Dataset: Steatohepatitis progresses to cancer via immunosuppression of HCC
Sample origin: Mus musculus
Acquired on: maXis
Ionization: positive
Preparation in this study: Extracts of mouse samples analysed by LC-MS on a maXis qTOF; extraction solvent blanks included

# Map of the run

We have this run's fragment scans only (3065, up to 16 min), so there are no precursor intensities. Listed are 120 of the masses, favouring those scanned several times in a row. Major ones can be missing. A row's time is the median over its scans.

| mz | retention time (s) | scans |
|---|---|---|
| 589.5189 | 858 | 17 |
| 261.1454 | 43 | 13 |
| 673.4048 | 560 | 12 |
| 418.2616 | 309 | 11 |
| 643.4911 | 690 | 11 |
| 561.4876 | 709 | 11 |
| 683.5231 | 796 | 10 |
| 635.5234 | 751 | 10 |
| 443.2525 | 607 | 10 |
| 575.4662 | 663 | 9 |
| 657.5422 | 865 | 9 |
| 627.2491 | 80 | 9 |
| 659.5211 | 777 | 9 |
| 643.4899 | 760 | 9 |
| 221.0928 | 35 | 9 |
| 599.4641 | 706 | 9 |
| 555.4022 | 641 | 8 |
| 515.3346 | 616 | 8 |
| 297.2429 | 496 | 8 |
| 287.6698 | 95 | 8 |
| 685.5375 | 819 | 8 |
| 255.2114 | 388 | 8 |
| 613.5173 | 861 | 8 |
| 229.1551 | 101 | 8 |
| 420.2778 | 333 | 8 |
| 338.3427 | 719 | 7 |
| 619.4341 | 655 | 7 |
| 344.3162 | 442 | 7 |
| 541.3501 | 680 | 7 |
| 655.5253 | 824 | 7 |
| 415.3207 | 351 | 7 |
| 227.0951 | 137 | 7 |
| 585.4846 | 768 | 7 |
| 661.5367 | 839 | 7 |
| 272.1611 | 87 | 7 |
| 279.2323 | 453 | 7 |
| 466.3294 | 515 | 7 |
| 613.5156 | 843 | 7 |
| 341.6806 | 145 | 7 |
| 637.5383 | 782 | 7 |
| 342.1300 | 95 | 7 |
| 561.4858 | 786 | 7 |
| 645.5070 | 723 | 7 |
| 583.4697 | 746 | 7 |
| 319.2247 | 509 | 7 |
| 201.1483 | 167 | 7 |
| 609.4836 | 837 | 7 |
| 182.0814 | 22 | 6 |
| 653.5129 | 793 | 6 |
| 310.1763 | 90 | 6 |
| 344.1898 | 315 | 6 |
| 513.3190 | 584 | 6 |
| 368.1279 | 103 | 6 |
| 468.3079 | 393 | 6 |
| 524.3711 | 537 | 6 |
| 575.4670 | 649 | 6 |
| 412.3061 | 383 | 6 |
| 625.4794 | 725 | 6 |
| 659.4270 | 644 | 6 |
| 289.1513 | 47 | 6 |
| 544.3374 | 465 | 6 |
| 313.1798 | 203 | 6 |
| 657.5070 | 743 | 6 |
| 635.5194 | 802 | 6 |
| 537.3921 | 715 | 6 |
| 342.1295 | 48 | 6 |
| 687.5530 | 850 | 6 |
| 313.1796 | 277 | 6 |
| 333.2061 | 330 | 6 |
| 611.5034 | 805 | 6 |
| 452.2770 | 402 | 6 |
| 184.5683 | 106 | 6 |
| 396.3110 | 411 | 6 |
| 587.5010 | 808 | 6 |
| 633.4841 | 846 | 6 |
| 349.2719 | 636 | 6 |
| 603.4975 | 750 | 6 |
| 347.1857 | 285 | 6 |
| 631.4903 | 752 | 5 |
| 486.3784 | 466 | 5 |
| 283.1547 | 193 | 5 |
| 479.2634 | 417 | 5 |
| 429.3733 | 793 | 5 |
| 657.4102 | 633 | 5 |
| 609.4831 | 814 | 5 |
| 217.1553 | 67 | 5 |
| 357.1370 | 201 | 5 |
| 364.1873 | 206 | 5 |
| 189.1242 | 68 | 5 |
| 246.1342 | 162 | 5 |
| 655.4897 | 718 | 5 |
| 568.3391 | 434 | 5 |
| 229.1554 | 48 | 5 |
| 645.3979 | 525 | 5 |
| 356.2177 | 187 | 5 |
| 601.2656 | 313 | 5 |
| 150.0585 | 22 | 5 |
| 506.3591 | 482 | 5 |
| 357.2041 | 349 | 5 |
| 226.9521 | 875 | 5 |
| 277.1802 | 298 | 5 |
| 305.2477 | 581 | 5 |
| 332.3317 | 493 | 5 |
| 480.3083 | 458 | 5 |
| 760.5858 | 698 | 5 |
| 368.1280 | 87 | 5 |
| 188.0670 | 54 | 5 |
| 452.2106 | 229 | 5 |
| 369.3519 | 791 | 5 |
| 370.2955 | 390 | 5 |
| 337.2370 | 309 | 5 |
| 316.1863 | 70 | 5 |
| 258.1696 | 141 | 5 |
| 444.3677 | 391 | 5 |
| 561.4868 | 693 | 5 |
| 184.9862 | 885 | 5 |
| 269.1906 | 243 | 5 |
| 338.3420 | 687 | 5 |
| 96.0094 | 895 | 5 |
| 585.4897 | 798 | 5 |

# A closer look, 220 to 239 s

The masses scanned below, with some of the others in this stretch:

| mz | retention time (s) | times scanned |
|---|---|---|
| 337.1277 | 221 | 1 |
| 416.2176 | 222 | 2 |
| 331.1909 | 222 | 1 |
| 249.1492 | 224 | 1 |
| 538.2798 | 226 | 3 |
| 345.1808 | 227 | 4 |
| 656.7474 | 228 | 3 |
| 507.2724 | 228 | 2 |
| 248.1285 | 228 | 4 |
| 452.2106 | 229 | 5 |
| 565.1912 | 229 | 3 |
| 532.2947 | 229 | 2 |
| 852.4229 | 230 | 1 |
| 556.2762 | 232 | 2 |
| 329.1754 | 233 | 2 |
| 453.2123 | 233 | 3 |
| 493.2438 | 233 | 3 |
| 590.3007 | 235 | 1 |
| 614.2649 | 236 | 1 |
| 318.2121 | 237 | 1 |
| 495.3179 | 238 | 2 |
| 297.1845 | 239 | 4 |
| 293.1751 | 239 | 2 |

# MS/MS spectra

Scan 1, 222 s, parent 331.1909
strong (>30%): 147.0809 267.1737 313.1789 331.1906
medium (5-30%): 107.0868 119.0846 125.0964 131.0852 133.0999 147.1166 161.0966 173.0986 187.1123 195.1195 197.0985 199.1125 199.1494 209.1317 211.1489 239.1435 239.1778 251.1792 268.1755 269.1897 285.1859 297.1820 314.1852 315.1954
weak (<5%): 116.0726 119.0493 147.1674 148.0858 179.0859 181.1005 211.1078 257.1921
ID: Ion C20H27O4+, likely [M+H]+ of C20H26O4; structure open.
Peak assignments:
  331.1906 precursor
  313.1789 C20H25O3+ (loss of H2O)
  285.1859 C19H25O2+ (loss of CH2O2)
  269.1897 C19H25O+ (loss of CH2O3)
  267.1737 C19H23O+ (loss of CH2O2 + H2O)
  251.1792 C19H23+ (loss of CH4O4)
  239.1435 C17H19O+ (loss of C3H8O3)
  211.1489 C16H19+
  209.1317 C16H17+
  199.1125 C14H15O+
  187.1123 C13H15O+
  181.1005 C14H13+
  179.0859 C14H11+
  161.0966 C11H13O+
  147.1166 C11H15+
  147.0809 C10H11O+
  131.0852 C10H11+
  125.0964 C8H13O+
  119.0846 C9H11+
  119.0493 C8H7O+
Possible structures for C20H26O4 [M+H]+ (probability):
  15-Hydroxy-7-oxodehydroabietic acid, CC(C)(O)c1ccc2c(c1)C(=O)CC1C(C)(C(=O)O)CCCC21C 0.14
  other 0.86

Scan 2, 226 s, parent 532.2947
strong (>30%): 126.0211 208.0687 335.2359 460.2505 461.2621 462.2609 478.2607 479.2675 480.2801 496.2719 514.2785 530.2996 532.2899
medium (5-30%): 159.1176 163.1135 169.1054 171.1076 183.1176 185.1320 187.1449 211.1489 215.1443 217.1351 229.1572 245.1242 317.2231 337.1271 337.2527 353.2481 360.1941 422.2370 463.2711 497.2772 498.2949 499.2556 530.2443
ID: The ion is C26H46NO8S+. Likely class: Steroids and steroid derivatives.
Peak assignments:
  532.2899 precursor
  496.2719 C26H42NO6S+ (loss of 2 H2O)
  479.2675 C23H43O8S+ (loss of C3H3N)
  478.2607 C26H40NO5S+ (loss of 3 H2O)
  461.2621 C26H39NO4S+•
  460.2505 C26H38NO4S+
  422.2370 C23H36NO4S+
  353.2481 C24H33O2+
  337.2527 C24H33O+
  335.2359 C24H31O+
  245.1242 C15H19NS+•
  215.1443 C15H19O+
  211.1489 C16H19+
  185.1320 C14H17+
  183.1176 C14H15+
  169.1054 C10H17S+
  159.1176 C12H15+
  126.0211 C2H8NO3S+
Possible structures for C26H45NO8S [M+H]+ (probability):
  CCC12CCC(O)CC1C(O)C(O)C1C3CCC(C(C)CCC(=O)NCCS(=O)(=O)O)C3C(O)CC12 0.18
  CC(CCC(=O)NCCS(=O)(=O)O)C1CCC2C3C(O)CC4C(O)C(O)CCC4(C)C3CC(O)C12C 0.17
  CC(CCC(=O)NCCS(=O)(=O)O)C1CCC2(O)C3C(O)CC4CC(O)CC(O)C4(C)C3CCC12C 0.10
  other 0.55

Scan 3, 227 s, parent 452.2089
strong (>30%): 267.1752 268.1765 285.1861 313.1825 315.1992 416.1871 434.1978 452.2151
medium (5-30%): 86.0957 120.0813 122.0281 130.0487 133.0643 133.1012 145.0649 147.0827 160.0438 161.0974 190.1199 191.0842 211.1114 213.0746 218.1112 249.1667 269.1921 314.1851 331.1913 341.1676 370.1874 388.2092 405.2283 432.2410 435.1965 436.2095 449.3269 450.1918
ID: Losses from the precursor: H2O to 434.1978, 2 H2O to 416.1871. By mass alone: 133.1012 C10H13+, 120.0813 C8H10N+, 86.0957 C5H12N+.

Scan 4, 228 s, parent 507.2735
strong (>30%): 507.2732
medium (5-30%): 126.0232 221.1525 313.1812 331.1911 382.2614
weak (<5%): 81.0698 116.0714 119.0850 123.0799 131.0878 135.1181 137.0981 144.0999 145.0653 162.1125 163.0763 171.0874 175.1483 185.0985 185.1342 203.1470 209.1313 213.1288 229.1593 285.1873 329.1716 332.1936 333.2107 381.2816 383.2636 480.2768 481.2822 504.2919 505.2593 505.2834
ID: By mass alone: 171.0874 C6H11N4O2+, 119.0850 C9H11+, 116.0714 C5H10NO2+, 81.0698 C6H9+.

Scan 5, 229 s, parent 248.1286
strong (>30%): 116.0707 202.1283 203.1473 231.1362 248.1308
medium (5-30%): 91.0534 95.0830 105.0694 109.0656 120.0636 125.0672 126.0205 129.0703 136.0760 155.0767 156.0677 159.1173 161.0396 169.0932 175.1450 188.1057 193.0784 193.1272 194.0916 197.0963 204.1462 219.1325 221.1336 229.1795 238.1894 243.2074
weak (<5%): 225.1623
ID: By mass alone: 159.1173 C12H15+, 136.0760 C8H10NO+, 129.0703 C10H9+, 116.0707 C5H10NO2+, 109.0656 C7H9O+, 105.0694 C8H9+, 91.0534 C7H7+.

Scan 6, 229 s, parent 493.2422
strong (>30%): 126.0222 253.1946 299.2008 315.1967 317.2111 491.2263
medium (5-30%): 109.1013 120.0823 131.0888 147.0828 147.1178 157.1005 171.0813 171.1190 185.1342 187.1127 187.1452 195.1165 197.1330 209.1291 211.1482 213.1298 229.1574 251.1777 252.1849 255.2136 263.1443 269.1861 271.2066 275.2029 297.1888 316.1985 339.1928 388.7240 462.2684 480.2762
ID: Losses from the precursor: C6H8O6 to 317.2111. By mass alone: 157.1005 C12H13+, 147.1178 C11H15+, 109.1013 C8H13+.

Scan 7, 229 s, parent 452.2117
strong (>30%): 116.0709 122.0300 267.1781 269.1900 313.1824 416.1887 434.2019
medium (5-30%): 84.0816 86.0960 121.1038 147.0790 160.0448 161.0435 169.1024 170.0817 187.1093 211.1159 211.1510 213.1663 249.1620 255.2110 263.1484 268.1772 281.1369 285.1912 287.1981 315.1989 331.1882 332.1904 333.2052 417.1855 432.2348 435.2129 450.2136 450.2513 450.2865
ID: Losses from the precursor: H2O to 434.2019. By mass alone: 170.0817 C8H12NO3+, 116.0709 C5H10NO2+, 86.0960 C5H12N+, 84.0816 C5H10N+.

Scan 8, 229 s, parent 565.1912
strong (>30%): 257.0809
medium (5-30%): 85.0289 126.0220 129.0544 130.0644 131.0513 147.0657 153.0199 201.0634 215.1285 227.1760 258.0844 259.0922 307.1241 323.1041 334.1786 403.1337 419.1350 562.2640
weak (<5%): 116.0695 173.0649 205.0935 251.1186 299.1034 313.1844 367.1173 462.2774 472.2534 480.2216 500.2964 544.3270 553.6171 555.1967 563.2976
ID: Ion C27H33O13+, likely [M+H]+ of C27H32O13; structure open.
Peak assignments:
  419.1350 C21H23O9+
  367.1173 C21H19O6+
  257.0809 C15H13O4+
  215.1285 C11H19O4+
  147.0657 C6H11O4+
  129.0544 C6H9O3+
  85.0289 C4H5O2+
Possible structures for C27H32O13 [M+H]+ (probability):
  Pinocembrin 7-rhamnosylglucoside, CC1OC(OC2C(Oc3cc(O)c4c(c3)OC(c3ccccc3)CC4=O)OC(CO)C(O)C2O)C(O)C(O)C1O 0.20
  CC1OC(OCC2OC(Oc3cc(O)c4c(c3)OC(c3ccccc3)CC4=O)C(O)C(O)C2O)C(O)C(O)C1O 0.16
  CC1OC(OC2C(O)C(CO)OC(Oc3cc(O)c4c(c3)OC(c3ccccc3)CC4=O)C2O)C(O)C(O)C1O 0.07
  other 0.57

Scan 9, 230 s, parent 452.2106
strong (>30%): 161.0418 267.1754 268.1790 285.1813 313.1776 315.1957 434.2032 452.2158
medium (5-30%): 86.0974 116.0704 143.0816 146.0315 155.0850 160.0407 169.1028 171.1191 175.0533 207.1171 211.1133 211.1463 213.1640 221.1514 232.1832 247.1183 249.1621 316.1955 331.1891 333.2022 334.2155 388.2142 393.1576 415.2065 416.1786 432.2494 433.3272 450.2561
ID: By mass alone: 155.0850 C12H11+, 143.0816 C6H11N2O2+, 116.0704 C5H10NO2+, 86.0974 C5H12N+.

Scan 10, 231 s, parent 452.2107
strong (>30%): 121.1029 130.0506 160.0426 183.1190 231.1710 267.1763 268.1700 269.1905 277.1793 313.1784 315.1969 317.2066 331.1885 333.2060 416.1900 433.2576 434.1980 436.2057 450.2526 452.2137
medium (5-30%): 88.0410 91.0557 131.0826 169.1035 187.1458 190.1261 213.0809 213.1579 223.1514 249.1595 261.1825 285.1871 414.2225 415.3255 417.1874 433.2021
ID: Losses from the precursor: 2 H2O to 416.1900. By mass alone: 130.0506 C5H8NO3+.

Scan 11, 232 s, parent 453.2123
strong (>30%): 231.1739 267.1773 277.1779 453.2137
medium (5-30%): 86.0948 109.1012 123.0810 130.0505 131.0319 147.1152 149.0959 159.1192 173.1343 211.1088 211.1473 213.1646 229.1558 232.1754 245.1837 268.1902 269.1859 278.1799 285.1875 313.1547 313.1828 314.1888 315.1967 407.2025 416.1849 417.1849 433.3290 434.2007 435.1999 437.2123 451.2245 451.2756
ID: Ranked ion formulas (unconfirmed): C22H28F3N4O3+ 0.10. By mass alone: 130.0505 C5H8NO3+, 123.0810 C8H11O+, 109.1012 C8H13+.

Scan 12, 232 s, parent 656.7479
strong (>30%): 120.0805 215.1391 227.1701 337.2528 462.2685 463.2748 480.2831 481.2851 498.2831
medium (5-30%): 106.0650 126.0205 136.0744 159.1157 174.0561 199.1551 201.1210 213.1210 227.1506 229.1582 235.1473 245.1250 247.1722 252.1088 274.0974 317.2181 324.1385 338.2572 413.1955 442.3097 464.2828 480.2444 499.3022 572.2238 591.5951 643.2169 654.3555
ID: By mass alone: 120.0805 C8H10N+, 106.0650 C7H8N+.

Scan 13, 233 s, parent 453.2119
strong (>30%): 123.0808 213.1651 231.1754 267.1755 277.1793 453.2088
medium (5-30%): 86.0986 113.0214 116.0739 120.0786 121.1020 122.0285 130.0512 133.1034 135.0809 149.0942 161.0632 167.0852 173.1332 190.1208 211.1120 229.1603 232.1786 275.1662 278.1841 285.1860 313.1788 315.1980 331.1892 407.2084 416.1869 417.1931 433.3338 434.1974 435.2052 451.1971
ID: Ranked ion formulas (unconfirmed): C24H29N4O5+ 0.24. Losses from the precursor: 2 H2O to 417.1931, CH2O2 to 407.2084, C6H8O6 to 277.1793. By mass alone: 173.1332 C13H17+, 135.0809 C9H11O+, 123.0808 C8H11O+, 121.1020 C9H13+.

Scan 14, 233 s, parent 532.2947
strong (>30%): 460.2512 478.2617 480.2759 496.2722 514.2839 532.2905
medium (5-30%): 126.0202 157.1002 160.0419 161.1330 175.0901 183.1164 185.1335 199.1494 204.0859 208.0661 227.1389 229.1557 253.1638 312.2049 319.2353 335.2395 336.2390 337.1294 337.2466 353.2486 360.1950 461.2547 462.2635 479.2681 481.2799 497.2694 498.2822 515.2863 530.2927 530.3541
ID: Ion C26H46NO8S+, likely [M+H]+ of C26H45NO8S; structure open. Likely class: Steroids and steroid derivatives.
Peak assignments:
  532.2905 precursor
  514.2839 C26H44NO7S+ (loss of H2O)
  496.2722 C26H42NO6S+ (loss of 2 H2O)
  481.2799 C26H41O8+
  479.2681 C23H43O8S+ (loss of C3H3N)
  478.2617 C26H40NO5S+ (loss of 3 H2O)
  460.2512 C26H38NO4S+
  353.2486 C24H33O2+
  336.2390 C16H34NO6+
  335.2395 C21H35OS+
  253.1638 C11H25O6+
  204.0859 C8H14NO5+
  185.1335 C14H17+
  183.1164 C14H15+
  161.1330 C12H17+
  160.0419 C6H10NO2S+

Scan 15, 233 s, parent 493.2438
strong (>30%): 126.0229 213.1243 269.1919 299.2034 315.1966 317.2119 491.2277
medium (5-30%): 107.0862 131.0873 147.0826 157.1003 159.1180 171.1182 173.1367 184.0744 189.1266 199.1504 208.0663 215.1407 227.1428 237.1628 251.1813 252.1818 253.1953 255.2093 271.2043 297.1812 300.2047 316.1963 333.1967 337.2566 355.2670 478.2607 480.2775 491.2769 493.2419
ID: Losses from the precursor: C6H8O6 to 317.2119. By mass alone: 107.0862 C8H11+.

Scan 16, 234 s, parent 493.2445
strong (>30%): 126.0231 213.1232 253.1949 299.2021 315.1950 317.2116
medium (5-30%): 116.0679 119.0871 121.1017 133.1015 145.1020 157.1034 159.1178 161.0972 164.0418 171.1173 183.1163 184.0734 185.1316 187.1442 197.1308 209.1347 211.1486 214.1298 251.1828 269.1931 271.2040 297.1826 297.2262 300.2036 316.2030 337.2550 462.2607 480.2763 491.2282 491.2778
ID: Tentative composition C26H37O9+. This scan alone may not settle the call.

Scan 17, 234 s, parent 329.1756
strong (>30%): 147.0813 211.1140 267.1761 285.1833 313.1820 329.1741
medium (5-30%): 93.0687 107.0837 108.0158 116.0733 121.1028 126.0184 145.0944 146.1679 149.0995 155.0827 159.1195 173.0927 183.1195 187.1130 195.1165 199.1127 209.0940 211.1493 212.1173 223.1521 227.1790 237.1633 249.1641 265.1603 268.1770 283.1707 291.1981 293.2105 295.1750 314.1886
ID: Tentative composition C20H25O4+.

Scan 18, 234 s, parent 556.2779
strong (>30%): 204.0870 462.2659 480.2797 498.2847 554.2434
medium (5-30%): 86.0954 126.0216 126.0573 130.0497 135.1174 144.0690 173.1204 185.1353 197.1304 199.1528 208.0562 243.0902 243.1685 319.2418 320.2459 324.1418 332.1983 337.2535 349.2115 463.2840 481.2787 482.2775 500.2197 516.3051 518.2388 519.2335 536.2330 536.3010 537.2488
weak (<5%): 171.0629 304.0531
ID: By mass alone: 135.1174 C10H15+, 130.0497 C5H8NO3+.

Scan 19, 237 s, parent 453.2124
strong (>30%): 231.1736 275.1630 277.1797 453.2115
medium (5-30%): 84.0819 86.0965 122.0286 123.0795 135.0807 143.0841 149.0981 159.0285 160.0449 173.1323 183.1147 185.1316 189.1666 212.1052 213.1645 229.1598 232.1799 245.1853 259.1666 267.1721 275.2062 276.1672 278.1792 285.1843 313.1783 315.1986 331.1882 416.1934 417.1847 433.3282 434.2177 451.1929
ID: Losses from the precursor: C6H8O6 to 277.1797. By mass alone: 173.1323 C13H17+, 135.0807 C9H11O+, 86.0965 C5H12N+.

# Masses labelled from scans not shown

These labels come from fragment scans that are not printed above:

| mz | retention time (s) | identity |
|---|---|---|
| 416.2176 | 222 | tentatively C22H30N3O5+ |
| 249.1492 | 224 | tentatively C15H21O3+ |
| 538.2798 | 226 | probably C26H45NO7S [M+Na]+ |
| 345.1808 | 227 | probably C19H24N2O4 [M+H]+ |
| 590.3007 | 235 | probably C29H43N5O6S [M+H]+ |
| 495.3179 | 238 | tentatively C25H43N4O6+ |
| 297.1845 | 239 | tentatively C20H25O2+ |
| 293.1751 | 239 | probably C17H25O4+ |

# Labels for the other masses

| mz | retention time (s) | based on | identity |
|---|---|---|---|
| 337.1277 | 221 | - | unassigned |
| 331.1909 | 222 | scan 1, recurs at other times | probably C20H26O4 [M+H]+ (perhaps background, or a peak's tail) |
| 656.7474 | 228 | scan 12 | unassigned |
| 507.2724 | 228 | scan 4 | unassigned |
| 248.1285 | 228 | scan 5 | unassigned |
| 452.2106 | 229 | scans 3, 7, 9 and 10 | unassigned |
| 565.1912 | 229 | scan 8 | probably C27H32O13 [M+H]+ |
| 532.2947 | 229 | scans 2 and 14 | probably C26H45NO8S [M+H]+ |
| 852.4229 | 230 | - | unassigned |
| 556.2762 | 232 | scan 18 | unassigned |
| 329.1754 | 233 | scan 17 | tentatively C20H25O4+ |
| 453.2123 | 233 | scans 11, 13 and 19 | unassigned |
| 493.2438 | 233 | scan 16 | tentatively C26H37O9+ |
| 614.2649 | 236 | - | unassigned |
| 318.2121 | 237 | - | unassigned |